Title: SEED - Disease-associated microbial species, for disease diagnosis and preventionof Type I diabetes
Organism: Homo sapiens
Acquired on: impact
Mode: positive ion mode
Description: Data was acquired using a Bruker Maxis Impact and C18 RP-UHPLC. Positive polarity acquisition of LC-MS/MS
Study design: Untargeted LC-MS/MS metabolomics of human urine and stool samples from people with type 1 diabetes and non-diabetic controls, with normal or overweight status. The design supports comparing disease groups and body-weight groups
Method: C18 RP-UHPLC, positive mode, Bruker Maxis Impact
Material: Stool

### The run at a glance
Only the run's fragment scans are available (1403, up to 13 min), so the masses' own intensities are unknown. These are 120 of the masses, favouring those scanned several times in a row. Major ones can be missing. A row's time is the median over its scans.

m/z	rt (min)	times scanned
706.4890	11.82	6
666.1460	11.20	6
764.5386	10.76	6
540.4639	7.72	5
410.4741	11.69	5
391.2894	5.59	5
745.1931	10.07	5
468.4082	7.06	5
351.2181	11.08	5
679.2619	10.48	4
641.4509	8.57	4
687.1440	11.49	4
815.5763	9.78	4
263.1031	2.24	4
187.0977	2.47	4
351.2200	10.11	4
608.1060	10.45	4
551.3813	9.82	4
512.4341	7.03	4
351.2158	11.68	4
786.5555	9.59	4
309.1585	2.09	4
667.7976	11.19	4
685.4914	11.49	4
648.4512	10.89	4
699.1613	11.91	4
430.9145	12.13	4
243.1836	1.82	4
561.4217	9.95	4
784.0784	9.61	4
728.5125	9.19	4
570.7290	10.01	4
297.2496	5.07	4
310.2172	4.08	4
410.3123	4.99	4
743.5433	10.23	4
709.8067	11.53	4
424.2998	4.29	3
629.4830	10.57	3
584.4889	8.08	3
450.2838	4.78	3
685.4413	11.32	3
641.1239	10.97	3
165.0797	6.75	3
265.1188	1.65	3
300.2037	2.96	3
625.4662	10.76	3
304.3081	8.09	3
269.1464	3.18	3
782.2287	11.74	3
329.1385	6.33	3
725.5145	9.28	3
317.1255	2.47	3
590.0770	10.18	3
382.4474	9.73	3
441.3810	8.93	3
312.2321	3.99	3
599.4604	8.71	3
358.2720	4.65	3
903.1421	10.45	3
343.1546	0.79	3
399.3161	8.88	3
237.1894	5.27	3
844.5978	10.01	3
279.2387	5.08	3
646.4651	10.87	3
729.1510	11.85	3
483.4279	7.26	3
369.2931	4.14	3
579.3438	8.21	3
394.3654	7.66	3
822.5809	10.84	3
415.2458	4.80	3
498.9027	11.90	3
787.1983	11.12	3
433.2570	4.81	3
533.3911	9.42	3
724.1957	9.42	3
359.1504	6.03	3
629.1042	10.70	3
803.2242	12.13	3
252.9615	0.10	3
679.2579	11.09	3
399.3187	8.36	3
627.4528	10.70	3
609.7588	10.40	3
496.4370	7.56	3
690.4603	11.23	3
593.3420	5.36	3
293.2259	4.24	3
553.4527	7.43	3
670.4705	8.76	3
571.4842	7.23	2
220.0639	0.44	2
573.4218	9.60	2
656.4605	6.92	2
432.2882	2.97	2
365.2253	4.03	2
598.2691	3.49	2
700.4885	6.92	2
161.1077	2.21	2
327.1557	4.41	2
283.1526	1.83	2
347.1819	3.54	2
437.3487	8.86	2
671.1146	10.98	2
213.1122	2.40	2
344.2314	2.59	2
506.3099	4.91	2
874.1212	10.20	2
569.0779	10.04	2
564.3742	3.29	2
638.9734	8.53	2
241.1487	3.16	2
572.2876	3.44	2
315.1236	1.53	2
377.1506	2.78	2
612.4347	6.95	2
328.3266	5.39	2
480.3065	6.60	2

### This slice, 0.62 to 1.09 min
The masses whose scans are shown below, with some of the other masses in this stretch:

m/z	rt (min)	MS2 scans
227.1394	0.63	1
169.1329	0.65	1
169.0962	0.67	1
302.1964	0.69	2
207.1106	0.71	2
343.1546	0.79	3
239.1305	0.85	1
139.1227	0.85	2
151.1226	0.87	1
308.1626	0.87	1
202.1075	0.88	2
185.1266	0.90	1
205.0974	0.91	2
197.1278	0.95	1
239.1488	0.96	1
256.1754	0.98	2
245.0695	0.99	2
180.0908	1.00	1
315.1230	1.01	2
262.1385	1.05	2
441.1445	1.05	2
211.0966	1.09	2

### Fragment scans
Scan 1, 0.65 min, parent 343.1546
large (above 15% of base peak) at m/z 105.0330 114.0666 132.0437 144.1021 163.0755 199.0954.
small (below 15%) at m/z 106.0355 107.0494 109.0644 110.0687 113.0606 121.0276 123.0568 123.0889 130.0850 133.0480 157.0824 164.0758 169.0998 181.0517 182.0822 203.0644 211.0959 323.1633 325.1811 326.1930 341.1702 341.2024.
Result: Tentatively Di(propylene glycol) dibenzoate, CC(COCC(C)OC(=O)c1ccccc1)OC(=O)c1ccccc1 or a related isomer (C20H22O5, [M+H]+).
Structure candidates for C20H22O5 [M+H]+, most likely first: Di(propylene glycol) dibenzoate, CC(COCC(C)OC(=O)c1ccccc1)OC(=O)c1ccccc1: 43% | 2-(2-benzoyloxypropoxy)propyl benzoate, CC(COC(=O)c1ccccc1)OCC(C)OC(=O)c1ccccc1: 24% | 3-(3-benzoyloxypropoxy)propyl benzoate, O=C(OCCCOCCCOC(=O)c1ccccc1)c1ccccc1: 12% | 3-(2-benzoyloxypropoxy)propyl benzoate, CC(COCCCOC(=O)c1ccccc1)OC(=O)c1ccccc1: 5% | other: 16%
Peaks: m/z 211.0959 C11H15O4+ | m/z 199.0954 C10H15O4+ | m/z 181.0517 C9H9O4+ | m/z 169.0998 C13H13+ | m/z 163.0755 C10H11O2+ | m/z 121.0276 C7H5O2+ | m/z 113.0606 C6H9O2+ | m/z 109.0644 C7H9O+ | m/z 107.0494 C7H7O+ | m/z 105.0330 C7H5O+

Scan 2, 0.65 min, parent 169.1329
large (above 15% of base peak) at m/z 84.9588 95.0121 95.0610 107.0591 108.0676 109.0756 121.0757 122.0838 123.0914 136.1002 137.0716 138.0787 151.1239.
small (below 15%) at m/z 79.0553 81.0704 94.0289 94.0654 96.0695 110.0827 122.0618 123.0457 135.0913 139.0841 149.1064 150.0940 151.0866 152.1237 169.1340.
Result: Tentative composition C9H17N2O+.
Peaks: m/z 169.1340 precursor | m/z 151.1239 C9H15N2+ loss of H2O | m/z 135.0913 C8H11N2+ | m/z 123.0914 C7H11N2+ loss of C2H6O | m/z 121.0757 C7H9N2+ | m/z 109.0756 C6H9N2+ loss of C3H8O | m/z 107.0591 C6H7N2+ | m/z 95.0610 C5H7N2+ loss of C4H10O | m/z 94.0654 C6H8N+ loss of C3H9NO | m/z 81.0704 C6H9+ loss of C3H8N2O | m/z 79.0553 C6H7+ loss of C3H10N2O

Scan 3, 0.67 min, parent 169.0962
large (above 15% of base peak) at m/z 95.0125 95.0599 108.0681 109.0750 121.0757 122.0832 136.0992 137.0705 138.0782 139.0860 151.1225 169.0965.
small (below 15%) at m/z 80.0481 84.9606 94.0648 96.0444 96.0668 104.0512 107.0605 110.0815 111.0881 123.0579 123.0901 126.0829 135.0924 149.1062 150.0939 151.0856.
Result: C8H13N2O2+; most likely C8H12N2O2 as [M+H]+. No structure assigned.
Structure candidates for C8H12N2O2 [M+H]+, most likely first: Cc1ncc(C(O)CO)c(C)n1 (in silico): 14% | Cc1cnc(C(O)CO)c(C)n1 (in silico): 7% | 2-[5-(2-hydroxyethyl)pyrazin-2-yl]ethanol, OCCc1cnc(CCO)cn1: 3% | other: 76%
Peaks: m/z 169.0965 precursor | m/z 151.0856 C8H11N2O+ loss of H2O | m/z 139.0860 C7H11N2O+ loss of CH2O | m/z 137.0705 C7H9N2O+ loss of CH4O | m/z 123.0901 C7H11N2+ loss of CH2O2 | m/z 121.0757 C7H9N2+ loss of CH4O2 | m/z 109.0750 C6H9N2+ loss of C2H4O2 | m/z 107.0605 C6H7N2+ loss of C2H6O2 | m/z 104.0512 C7H6N+ | m/z 96.0444 C5H6NO+ loss of C3H7NO | m/z 95.0599 C5H7N2+ loss of C3H6O2 | m/z 95.0125 C5H3O2+ loss of C3H10N2 | m/z 94.0648 C6H8N+ loss of C2H5NO2 | m/z 80.0481 C5H6N+ loss of C3H7NO2

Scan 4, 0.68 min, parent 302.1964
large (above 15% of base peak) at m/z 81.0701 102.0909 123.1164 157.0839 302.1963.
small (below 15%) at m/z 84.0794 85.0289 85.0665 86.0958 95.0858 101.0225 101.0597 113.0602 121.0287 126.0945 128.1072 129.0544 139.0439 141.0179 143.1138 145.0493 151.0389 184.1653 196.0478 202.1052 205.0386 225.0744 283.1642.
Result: Tentative composition C15H28NO5+.
Structure candidates for C15H27NO5 [M+H]+, most likely first: CC1(C)CC(OC(=O)CCC(=O)O)CC(C)(C)N1CCO: 19% | CCON1C(C)(C)CC(OC(=O)CCC(=O)O)CC1(C)C: 5% | other: 76%
Peaks: m/z 302.1963 precursor | m/z 151.0389 C8H7O3+ | m/z 145.0493 C6H9O4+ | m/z 141.0179 C6H5O4+ | m/z 129.0544 C6H9O3+ | m/z 128.1072 C7H14NO+ | m/z 123.1164 C9H15+ | m/z 121.0287 C7H5O2+ | m/z 113.0602 C6H9O2+ | m/z 102.0909 C5H12NO+ | m/z 101.0597 C5H9O2+ | m/z 101.0225 C4H5O3+ | m/z 95.0858 C7H11+ | m/z 86.0958 C5H12N+ | m/z 85.0665 C5H9O+ | m/z 85.0289 C4H5O2+ | m/z 84.0794 C5H10N+ | m/z 81.0701 C6H9+

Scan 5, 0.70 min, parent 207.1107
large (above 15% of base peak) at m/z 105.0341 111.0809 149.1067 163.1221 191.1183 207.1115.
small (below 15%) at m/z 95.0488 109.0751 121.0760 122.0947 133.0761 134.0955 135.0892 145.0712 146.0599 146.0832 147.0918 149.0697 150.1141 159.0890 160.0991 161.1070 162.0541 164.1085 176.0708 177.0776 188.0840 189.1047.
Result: C11H15N2O2+; most likely C11H14N2O2 as [M+H]+. No structure assigned.
Peaks: m/z 207.1115 precursor | m/z 189.1047 C11H13N2O+ loss of H2O | m/z 176.0708 C10H10NO2+ loss of CH5N | m/z 164.1085 C10H14NO+ loss of HNCO | m/z 163.1221 C10H15N2+ loss of CO2 | m/z 162.0541 C9H8NO2+ loss of C2H7N | m/z 161.1070 C10H13N2+ loss of CH2O2 | m/z 149.1067 C9H13N2+ loss of C2H2O2 | m/z 149.0697 C8H9N2O+ loss of C3H6O | m/z 147.0918 C9H11N2+ loss of C2H4O2 | m/z 146.0599 C9H8NO+ loss of C2H7NO | m/z 134.0955 C9H12N+ loss of C2H3NO2 | m/z 133.0761 C8H9N2+ loss of C3H6O2 | m/z 122.0947 C8H12N+ loss of C3H3NO2 | m/z 121.0760 C7H9N2+ loss of C4H6O2 | m/z 111.0809 C7H11O+ loss of C4H4N2O | m/z 109.0751 C6H9N2+ loss of C5H6O2 | m/z 105.0341 C7H5O+ | m/z 95.0488 C6H7O+

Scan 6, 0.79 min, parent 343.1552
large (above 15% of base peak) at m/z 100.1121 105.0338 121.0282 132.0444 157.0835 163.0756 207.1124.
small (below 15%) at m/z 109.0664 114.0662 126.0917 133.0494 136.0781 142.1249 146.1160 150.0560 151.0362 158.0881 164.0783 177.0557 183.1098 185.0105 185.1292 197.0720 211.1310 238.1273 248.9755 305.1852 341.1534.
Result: Ion formula C20H23O5+; adduct and structure open. A better scan would help confirm this. Much of the strong signal is not assigned to this ion.

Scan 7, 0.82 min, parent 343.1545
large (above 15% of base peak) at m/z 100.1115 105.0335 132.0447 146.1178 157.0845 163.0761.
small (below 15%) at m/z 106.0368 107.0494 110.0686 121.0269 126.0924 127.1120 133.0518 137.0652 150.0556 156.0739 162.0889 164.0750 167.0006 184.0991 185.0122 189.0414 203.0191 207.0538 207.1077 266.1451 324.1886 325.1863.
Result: Ion formula C20H23O5+; adduct and structure open. Much of the strong signal is not assigned to this ion.

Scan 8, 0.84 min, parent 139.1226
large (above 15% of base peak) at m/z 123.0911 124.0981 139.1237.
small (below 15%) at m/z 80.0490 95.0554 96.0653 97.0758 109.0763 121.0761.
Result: C8H15N2+; most likely C8H14N2 as [M+H]+. No structure assigned.
Peaks: m/z 139.1237 precursor | m/z 123.0911 C7H11N2+ loss of CH4 | m/z 109.0763 C6H9N2+ loss of C2H6 | m/z 97.0758 C5H9N2+ loss of C3H6

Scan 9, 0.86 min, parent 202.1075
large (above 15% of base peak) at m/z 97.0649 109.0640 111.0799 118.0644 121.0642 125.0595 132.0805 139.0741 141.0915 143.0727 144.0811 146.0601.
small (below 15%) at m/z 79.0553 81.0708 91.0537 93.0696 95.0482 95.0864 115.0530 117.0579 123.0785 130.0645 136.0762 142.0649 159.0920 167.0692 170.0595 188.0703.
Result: Candidate ion formulas, none certain: C9H16NO4+ 0.58. If C9H16NO4+: peaks explained: 167.0692 C9H11O3+, 141.0915 C8H13O2+, 139.0741 C8H11O2+, 136.0762 C8H10NO+, 130.0645 C9H8N+, 125.0595 C7H9O2+, 121.0642 C8H9O+, 118.0644 C8H8N+, 111.0799 C7H11O+, 109.0640 C7H9O+, 97.0649 C6H9O+, 95.0864 C7H11+, 95.0482 C6H7O+, 93.0696 C7H9+, 91.0537 C7H7+, 81.0708 C6H9+, 79.0553 C6H7+.

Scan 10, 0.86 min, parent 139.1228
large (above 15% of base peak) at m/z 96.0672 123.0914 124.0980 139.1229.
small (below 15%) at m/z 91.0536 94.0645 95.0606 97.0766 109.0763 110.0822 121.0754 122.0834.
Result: C8H15N2+; most likely C8H14N2 as [M+H]+. No structure assigned.
Peaks: m/z 139.1229 precursor | m/z 123.0914 C7H11N2+ loss of CH4 | m/z 109.0763 C6H9N2+ loss of C2H6 | m/z 97.0766 C5H9N2+ loss of C3H6 | m/z 95.0606 C5H7N2+ loss of C3H8 | m/z 94.0645 C6H8N+ loss of C2H7N

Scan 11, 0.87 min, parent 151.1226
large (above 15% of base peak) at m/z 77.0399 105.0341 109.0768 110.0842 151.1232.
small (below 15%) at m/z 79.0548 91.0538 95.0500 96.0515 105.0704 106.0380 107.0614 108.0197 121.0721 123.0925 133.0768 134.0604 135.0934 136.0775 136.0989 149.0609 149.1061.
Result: Tentative composition C9H15N2+.

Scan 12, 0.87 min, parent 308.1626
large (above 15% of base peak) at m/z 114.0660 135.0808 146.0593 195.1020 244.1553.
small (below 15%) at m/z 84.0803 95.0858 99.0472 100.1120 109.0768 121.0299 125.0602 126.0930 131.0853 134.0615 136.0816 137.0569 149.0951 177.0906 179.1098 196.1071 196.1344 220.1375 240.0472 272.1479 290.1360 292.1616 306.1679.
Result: Small ions: 109.0768 C6H9N2+, 100.1120 C6H14N+, 84.0803 C5H10N+.

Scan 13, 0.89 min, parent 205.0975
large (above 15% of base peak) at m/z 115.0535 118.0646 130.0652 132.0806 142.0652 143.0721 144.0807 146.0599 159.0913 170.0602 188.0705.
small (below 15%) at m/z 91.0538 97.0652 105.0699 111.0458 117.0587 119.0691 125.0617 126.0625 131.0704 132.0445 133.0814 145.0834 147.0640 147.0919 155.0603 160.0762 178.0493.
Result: C11H12N2O2, seen as [M+H]+. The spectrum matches Tryptophan, NC(Cc1c[nH]c2ccccc12)C(=O)O (MSI level 2).
Peaks: m/z 188.0705 C11H10NO2+ loss of NH3 | m/z 170.0602 C11H8NO+ loss of H2O + NH3 | m/z 159.0913 C10H11N2+ tryptophan immonium | m/z 146.0599 C9H8NO+ loss of C2H5NO | m/z 144.0807 C10H10N+ loss of CH3NO2 | m/z 142.0652 C10H8N+ loss of CH5NO2 | m/z 132.0806 C9H10N+ loss of C2H3NO2 | m/z 130.0652 C9H8N+ indolylmethyl (quinolinium) | m/z 118.0646 C8H8N+ loss of C3H5NO2 | m/z 115.0535 C9H7+ loss of C2H6N2O2 | m/z 91.0538 C7H7+

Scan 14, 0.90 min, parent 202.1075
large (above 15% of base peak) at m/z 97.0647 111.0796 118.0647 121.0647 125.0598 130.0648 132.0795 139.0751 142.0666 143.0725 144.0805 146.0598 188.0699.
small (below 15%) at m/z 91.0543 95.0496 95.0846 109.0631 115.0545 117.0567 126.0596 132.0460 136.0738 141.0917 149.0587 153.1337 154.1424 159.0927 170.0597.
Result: Candidate ion formulas, none certain: C9H16NO4+ 0.50.

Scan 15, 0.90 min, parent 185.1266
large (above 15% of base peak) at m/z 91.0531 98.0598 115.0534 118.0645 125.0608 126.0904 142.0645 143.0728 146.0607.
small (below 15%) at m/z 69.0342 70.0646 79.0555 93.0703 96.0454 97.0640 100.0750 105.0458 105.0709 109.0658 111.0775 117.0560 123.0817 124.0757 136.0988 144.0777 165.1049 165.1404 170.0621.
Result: Tentatively N-[3-(2-oxopyrrolidin-1-yl)propyl]acetamide, CC(=O)NCCCN1CCCC1=O (C9H16N2O2, [M+H]+). A better scan would help confirm this.
Structure candidates for C9H16N2O2 [M+H]+, most likely first: N-[3-(2-oxopyrrolidin-1-yl)propyl]acetamide, CC(=O)NCCCN1CCCC1=O: 62% | other: 38%
Peaks: m/z 126.0904 C7H12NO+ loss of C2H5NO | m/z 125.0608 C7H9O2+ loss of C2H8N2 | m/z 124.0757 C7H10NO+ loss of C2H7NO | m/z 123.0817 C8H11O+ loss of CH6N2O | m/z 118.0645 C8H8N+ | m/z 109.0658 C7H9O+ loss of C2H8N2O | m/z 105.0709 C8H9+ | m/z 105.0458 C6H5N2+ | m/z 100.0750 C5H10NO+ loss of C4H7NO | m/z 98.0598 C5H8NO+ loss of C4H9NO | m/z 97.0640 C6H9O+ loss of C3H8N2O | m/z 96.0454 C5H6NO+ loss of C4H11NO | m/z 93.0703 C7H9+ loss of C2H8N2O2 | m/z 91.0531 C7H7+ | m/z 79.0555 C6H7+ | m/z 70.0646 C4H8N+ | m/z 69.0342 C4H5O+

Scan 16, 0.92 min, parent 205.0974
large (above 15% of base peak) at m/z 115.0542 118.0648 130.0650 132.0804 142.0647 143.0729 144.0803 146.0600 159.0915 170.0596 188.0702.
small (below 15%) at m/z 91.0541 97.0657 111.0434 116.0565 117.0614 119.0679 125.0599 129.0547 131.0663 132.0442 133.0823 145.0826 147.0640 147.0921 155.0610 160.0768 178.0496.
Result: Putatively Tryptophan (C11H12N2O2, [M+H]+): NC(Cc1c[nH]c2ccccc12)C(=O)O Regioisomers cannot be ruled out by MS2.
Peaks: m/z 188.0702 C11H10NO2+ loss of NH3 | m/z 170.0596 C11H8NO+ loss of H2O + NH3 | m/z 159.0915 C10H11N2+ tryptophan immonium | m/z 146.0600 C9H8NO+ loss of C2H5NO | m/z 144.0803 C10H10N+ loss of CH3NO2 | m/z 142.0647 C10H8N+ loss of CH5NO2 | m/z 132.0804 C9H10N+ loss of C2H3NO2 | m/z 130.0650 C9H8N+ indolylmethyl (quinolinium) | m/z 118.0648 C8H8N+ loss of C3H5NO2 | m/z 115.0542 C9H7+ loss of C2H6N2O2 | m/z 91.0541 C7H7+

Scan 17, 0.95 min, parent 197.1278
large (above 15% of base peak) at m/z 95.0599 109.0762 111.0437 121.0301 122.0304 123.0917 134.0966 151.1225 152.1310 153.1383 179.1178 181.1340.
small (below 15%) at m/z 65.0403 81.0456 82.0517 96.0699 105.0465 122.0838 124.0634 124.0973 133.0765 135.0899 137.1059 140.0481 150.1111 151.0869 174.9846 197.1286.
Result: Tentative composition C10H17N2O2+.
Peaks: m/z 197.1286 precursor | m/z 179.1178 C10H15N2O+ loss of H2O | m/z 153.1383 C9H17N2+ loss of CO2 | m/z 151.1225 C9H15N2+ loss of CH2O2 | m/z 151.0869 C8H11N2O+ loss of C2H6O | m/z 137.1059 C8H13N2+ loss of C2H4O2 | m/z 134.0966 C9H12N+ loss of CH5NO2 | m/z 133.0765 C8H9N2+ | m/z 123.0917 C7H11N2+ loss of C3H6O2 | m/z 111.0437 C6H7O2+ loss of C4H10N2 | m/z 109.0762 C6H9N2+ loss of C4H8O2 | m/z 105.0465 C6H5N2+ | m/z 95.0599 C5H7N2+ | m/z 81.0456 C4H5N2+ | m/z 65.0403 C5H5+

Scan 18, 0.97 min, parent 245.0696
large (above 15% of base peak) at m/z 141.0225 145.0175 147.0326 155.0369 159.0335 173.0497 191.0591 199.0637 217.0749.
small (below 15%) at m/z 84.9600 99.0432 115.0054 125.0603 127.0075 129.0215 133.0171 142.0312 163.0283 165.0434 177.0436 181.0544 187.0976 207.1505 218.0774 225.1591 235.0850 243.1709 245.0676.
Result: Reads as metal adduct ion. A better scan would help confirm this.

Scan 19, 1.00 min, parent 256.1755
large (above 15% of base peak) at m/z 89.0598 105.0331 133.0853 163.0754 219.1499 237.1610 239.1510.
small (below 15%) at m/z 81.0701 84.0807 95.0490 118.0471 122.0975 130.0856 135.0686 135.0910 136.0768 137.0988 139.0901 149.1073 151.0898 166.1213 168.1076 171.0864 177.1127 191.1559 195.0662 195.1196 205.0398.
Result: Tentatively pentaethylene glycol, OCCOCCOCCOCCOCCO (C10H22O6, [M+NH4]+). A better scan would help confirm this.
Structure candidates for C10H22O6 [M+NH4]+, most likely first: pentaethylene glycol, OCCOCCOCCOCCOCCO: 52% | 2-[1-[1-[1-(2-hydroxyethoxy)ethoxy]ethoxy]ethoxy]ethanol, CC(OCCO)OC(C)OC(C)OCCO: 3% | other: 45%
Peaks: m/z 239.1510 C10H23O6+ loss of NH3 | m/z 177.1127 C8H17O4+ | m/z 166.1213 C10H16NO+ | m/z 133.0853 C6H13O3+ | m/z 105.0331 C7H5O+ | m/z 95.0490 C6H7O+ | m/z 89.0598 C4H9O2+ | m/z 81.0701 C6H9+

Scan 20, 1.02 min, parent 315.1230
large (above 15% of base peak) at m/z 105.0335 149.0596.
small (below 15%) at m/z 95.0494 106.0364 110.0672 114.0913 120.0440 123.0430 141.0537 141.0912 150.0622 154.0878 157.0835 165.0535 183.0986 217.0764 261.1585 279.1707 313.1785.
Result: Tentatively Diethylene glycol dibenzoate, O=C(OCCOCCOC(=O)c1ccccc1)c1ccccc1 (C18H18O5, [M+H]+). A better scan would help confirm this.
Structure candidates for C18H18O5 [M+H]+, most likely first: Diethylene glycol dibenzoate, O=C(OCCOCCOC(=O)c1ccccc1)c1ccccc1: 67% | other: 33%
Peaks: m/z 149.0596 C9H9O2+ | m/z 141.0537 C7H9O3+ | m/z 105.0335 C7H5O+

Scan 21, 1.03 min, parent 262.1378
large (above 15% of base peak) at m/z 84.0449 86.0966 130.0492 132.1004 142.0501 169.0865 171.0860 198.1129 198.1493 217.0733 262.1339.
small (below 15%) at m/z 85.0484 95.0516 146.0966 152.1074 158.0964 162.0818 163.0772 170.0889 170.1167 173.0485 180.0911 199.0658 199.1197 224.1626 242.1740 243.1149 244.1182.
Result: Small ions: 86.0966 C5H12N+. Possible markers: 86.0966 (leucine or isoleucine immonium).

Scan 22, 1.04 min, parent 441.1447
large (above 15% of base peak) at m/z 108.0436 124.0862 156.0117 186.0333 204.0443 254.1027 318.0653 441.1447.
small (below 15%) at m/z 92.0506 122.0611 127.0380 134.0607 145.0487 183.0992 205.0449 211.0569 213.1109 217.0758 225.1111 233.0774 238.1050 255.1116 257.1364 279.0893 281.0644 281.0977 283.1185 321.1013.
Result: [M+H]+ of C18H24N4O7S, probably Cc1cc(C)nc(NS(=O)(=O)c2ccc(NC3OC(CO)C(O)C(O)C3O)cc2)n1.
Structure candidates for C18H24N4O7S [M+H]+, most likely first: Cc1cc(C)nc(NS(=O)(=O)c2ccc(NC3OC(CO)C(O)C(O)C3O)cc2)n1: 74% | other: 26%
Peaks: m/z 441.1447 precursor | m/z 318.0653 C12H16NO7S+ | m/z 281.0977 C13H17N2O3S+ | m/z 183.0992 C5H15N2O5+ | m/z 156.0117 C6H6NO2S+ | m/z 145.0487 C6H9O4+ | m/z 134.0607 C8H8NO+ | m/z 124.0862 C6H10N3+ | m/z 122.0611 C7H8NO+ | m/z 108.0436 C6H6NO+ | m/z 92.0506 C6H6N+

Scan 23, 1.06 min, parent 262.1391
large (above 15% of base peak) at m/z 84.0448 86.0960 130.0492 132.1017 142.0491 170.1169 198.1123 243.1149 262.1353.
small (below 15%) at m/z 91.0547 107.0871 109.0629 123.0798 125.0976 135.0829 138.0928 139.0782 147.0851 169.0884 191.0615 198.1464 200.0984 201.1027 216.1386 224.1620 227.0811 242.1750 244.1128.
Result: Tentative composition C10H20N3O5+.
Peaks: m/z 170.1169 C9H16NO2+ loss of CH4N2O3 | m/z 142.0491 C6H8NO3+ | m/z 138.0928 C8H12NO+ | m/z 132.1017 C6H14NO2+ | m/z 130.0492 C5H8NO3+ | m/z 125.0976 C8H13O+ | m/z 123.0798 C8H11O+ | m/z 107.0871 C8H11+ | m/z 91.0547 C7H7+ | m/z 86.0960 C5H12N+ | m/z 84.0448 C4H6NO+

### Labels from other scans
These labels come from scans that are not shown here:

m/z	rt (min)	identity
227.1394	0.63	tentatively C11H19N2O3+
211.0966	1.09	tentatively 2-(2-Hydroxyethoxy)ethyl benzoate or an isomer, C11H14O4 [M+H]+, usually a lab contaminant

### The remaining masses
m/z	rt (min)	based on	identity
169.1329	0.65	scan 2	tentatively C9H17N2O+
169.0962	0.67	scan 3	probably C8H12N2O2 [M+H]+
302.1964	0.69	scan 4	tentatively C15H28NO5+
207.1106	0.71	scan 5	probably C11H14N2O2 [M+H]+
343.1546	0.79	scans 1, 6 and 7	tentatively Di(propylene glycol) dibenzoate or an isomer, C20H22O5 [M+H]+, usually a lab contaminant
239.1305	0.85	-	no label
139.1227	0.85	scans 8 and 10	probably C8H14N2 [M+H]+
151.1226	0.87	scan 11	tentatively C9H15N2+
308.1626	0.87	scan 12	no label
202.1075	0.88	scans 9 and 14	no label
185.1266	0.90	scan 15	tentatively N-[3-(2-oxopyrrolidin-1-yl)propyl]acetamide, C9H16N2O2 [M+H]+
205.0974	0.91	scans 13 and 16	putatively Tryptophan, C11H12N2O2 [M+H]+
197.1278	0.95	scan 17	tentatively C10H17N2O2+
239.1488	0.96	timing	probably [M+H]+ of the molecule that gives 256.1754 (tentatively pentaethylene glycol), usually a lab contaminant
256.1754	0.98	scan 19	tentatively pentaethylene glycol, C10H22O6 [M+NH4]+, usually a lab contaminant
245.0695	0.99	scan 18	probably a metal adduct ion
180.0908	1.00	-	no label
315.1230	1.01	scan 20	tentatively Diethylene glycol dibenzoate, C18H18O5 [M+H]+, usually a lab contaminant
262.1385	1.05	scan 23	tentatively C10H20N3O5+
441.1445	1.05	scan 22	likely Cc1cc(C)nc(NS(=O)(=O)c2ccc(NC3OC(CO)C(O)C(O)C3O)cc2)n1, C18H24N4O7S [M+H]+

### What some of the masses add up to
- At 0.98 min, 2 masses probably come from one molecule, tentatively pentaethylene glycol (C10H22O6), usually a lab contaminant: 256.1754 [M+NH4]+ and 239.1488 [M+H]+.